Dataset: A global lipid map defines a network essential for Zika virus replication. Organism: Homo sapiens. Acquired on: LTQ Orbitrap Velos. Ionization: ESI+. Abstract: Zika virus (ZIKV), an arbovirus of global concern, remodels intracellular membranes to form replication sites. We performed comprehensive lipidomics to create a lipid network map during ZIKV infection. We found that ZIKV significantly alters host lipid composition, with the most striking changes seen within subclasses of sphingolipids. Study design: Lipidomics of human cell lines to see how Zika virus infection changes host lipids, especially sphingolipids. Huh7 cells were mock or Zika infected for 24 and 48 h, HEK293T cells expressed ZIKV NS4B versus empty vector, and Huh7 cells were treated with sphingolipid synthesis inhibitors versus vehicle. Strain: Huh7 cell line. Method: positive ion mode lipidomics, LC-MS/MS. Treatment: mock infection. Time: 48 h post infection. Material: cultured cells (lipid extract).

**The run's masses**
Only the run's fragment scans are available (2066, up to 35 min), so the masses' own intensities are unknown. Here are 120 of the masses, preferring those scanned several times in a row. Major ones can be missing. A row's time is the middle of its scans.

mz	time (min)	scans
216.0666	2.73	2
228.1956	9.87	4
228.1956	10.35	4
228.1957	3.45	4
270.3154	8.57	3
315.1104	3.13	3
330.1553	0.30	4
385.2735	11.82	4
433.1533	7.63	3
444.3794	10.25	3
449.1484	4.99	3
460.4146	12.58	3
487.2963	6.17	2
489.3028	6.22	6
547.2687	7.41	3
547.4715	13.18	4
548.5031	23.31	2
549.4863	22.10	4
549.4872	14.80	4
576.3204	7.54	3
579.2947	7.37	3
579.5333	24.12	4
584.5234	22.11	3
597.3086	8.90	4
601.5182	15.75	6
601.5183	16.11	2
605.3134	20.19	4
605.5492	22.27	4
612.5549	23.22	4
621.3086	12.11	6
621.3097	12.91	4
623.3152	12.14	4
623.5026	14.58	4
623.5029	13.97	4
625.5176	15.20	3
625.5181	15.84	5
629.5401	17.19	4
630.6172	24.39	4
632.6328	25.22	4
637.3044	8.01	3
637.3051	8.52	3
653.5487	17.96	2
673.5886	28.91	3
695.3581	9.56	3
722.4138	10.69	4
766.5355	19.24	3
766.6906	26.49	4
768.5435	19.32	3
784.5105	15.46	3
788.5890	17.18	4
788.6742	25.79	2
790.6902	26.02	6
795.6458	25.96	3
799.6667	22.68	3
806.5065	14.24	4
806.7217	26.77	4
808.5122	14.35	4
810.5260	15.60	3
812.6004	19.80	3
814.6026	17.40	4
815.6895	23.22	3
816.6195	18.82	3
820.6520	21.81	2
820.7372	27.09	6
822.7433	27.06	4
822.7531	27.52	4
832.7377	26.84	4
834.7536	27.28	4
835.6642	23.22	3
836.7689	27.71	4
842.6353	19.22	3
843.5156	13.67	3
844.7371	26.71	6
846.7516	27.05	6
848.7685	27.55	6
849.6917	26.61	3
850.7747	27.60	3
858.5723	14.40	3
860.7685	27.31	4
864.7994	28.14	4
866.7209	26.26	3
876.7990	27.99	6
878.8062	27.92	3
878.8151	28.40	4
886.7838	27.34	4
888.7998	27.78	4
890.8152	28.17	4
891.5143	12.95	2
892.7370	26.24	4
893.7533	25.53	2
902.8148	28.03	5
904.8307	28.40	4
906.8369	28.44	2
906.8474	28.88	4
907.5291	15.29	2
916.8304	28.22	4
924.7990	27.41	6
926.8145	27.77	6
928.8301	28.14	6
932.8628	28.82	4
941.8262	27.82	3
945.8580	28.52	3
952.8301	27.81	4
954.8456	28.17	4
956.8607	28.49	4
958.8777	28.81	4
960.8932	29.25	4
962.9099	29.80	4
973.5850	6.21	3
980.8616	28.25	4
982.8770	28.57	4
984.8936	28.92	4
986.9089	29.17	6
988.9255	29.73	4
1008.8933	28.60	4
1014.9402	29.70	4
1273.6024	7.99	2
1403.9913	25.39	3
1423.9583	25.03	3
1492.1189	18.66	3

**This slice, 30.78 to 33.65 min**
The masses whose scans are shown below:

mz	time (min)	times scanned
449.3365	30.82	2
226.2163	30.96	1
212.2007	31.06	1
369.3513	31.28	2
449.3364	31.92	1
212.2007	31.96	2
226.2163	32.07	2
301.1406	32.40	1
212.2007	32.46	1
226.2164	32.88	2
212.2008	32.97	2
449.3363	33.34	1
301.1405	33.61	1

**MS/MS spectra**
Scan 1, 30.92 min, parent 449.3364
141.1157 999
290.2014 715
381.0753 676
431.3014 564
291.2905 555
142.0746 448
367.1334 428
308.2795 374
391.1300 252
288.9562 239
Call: Tentative composition C26H45N2O4+. A better scan would help confirm this.

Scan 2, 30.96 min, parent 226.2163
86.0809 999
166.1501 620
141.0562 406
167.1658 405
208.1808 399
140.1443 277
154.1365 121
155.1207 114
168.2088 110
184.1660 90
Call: Tentative composition C14H28NO+. A better scan would help confirm this. Much of the strong signal is not assigned to this ion.

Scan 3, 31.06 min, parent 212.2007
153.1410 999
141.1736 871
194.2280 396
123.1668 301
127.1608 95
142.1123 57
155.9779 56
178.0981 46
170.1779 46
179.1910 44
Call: Tentative composition C13H26NO+. A better scan would help confirm this. Much of the strong signal is not assigned to this ion.

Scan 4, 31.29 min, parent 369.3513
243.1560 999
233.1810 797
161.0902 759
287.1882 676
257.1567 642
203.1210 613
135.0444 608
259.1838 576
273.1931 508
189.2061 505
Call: Ion formula C27H45+; adduct and structure open. A better scan would help confirm this. Much of the strong signal is not assigned to this ion.

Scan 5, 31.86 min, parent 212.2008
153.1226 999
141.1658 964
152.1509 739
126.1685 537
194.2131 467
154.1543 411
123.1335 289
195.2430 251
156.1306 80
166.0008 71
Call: Tentative composition C13H26NO+. A better scan would help confirm this. Much of the strong signal is not assigned to this ion.

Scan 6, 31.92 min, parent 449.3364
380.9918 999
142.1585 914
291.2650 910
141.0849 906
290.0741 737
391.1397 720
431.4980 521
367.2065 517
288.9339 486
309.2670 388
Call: Tentative composition C26H45N2O4+. A better scan would help confirm this. Much of the strong signal is not assigned to this ion.

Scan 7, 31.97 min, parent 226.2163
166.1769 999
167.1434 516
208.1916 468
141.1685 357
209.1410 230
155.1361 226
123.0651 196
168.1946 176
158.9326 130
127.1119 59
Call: Tentative composition C14H28NO+. A better scan would help confirm this. Much of the strong signal is not assigned to this ion.

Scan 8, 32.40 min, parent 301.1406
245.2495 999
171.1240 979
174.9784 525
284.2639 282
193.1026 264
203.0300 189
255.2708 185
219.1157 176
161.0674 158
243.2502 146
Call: Tentative composition C16H22NaO4+. A better scan would help confirm this.

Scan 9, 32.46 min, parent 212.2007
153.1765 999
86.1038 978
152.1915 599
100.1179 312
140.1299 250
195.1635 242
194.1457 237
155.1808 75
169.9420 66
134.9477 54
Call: Tentative composition C13H26NO+. A better scan would help confirm this. Much of the strong signal is not assigned to this ion.

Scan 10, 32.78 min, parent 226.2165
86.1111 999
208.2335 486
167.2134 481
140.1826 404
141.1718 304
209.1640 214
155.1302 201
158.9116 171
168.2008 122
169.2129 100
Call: Tentative composition C14H28NO+. A better scan would help confirm this. Much of the strong signal is not assigned to this ion.

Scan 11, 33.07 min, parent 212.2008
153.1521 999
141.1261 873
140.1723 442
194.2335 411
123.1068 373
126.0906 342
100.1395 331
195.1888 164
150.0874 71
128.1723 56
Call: Tentative composition C13H26NO+. A better scan would help confirm this.

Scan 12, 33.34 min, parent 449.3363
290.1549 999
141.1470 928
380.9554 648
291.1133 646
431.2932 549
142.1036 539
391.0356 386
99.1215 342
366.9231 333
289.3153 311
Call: Tentative composition C26H45N2O4+. A better scan would help confirm this. Much of the strong signal is not assigned to this ion.

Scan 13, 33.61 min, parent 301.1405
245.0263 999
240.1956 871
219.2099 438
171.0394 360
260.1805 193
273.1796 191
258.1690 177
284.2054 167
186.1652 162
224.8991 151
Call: Tentative composition C16H22NaO4+. A better scan would help confirm this.

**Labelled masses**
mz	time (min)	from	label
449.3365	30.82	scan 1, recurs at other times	tentatively C26H45N2O4+ (perhaps background, or a peak's tail)
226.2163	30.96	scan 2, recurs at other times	tentatively C14H28NO+ (the spectrum may be mixed) (perhaps background, or a peak's tail)
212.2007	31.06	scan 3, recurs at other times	tentatively C13H26NO+ (the spectrum may be mixed) (perhaps background, or a peak's tail)
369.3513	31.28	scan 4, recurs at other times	probably C27H45+ (the spectrum may be mixed) (perhaps background, or a peak's tail)
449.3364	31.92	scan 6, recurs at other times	tentatively C26H45N2O4+ (the spectrum may be mixed) (perhaps background, or a peak's tail)
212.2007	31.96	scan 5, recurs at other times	tentatively C13H26NO+ (the spectrum may be mixed) (perhaps background, or a peak's tail)
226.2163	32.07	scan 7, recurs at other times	tentatively C14H28NO+ (the spectrum may be mixed) (perhaps background, or a peak's tail)
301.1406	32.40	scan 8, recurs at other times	tentatively C16H22NaO4+ (perhaps background, or a peak's tail)
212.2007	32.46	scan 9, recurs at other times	tentatively C13H26NO+ (the spectrum may be mixed) (perhaps background, or a peak's tail)
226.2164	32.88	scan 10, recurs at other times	tentatively C14H28NO+ (the spectrum may be mixed) (perhaps background, or a peak's tail)
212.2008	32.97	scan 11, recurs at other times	tentatively C13H26NO+ (perhaps background, or a peak's tail)
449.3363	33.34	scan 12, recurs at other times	tentatively C26H45N2O4+ (the spectrum may be mixed) (perhaps background, or a peak's tail)
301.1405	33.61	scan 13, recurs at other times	tentatively C16H22NaO4+ (perhaps background, or a peak's tail)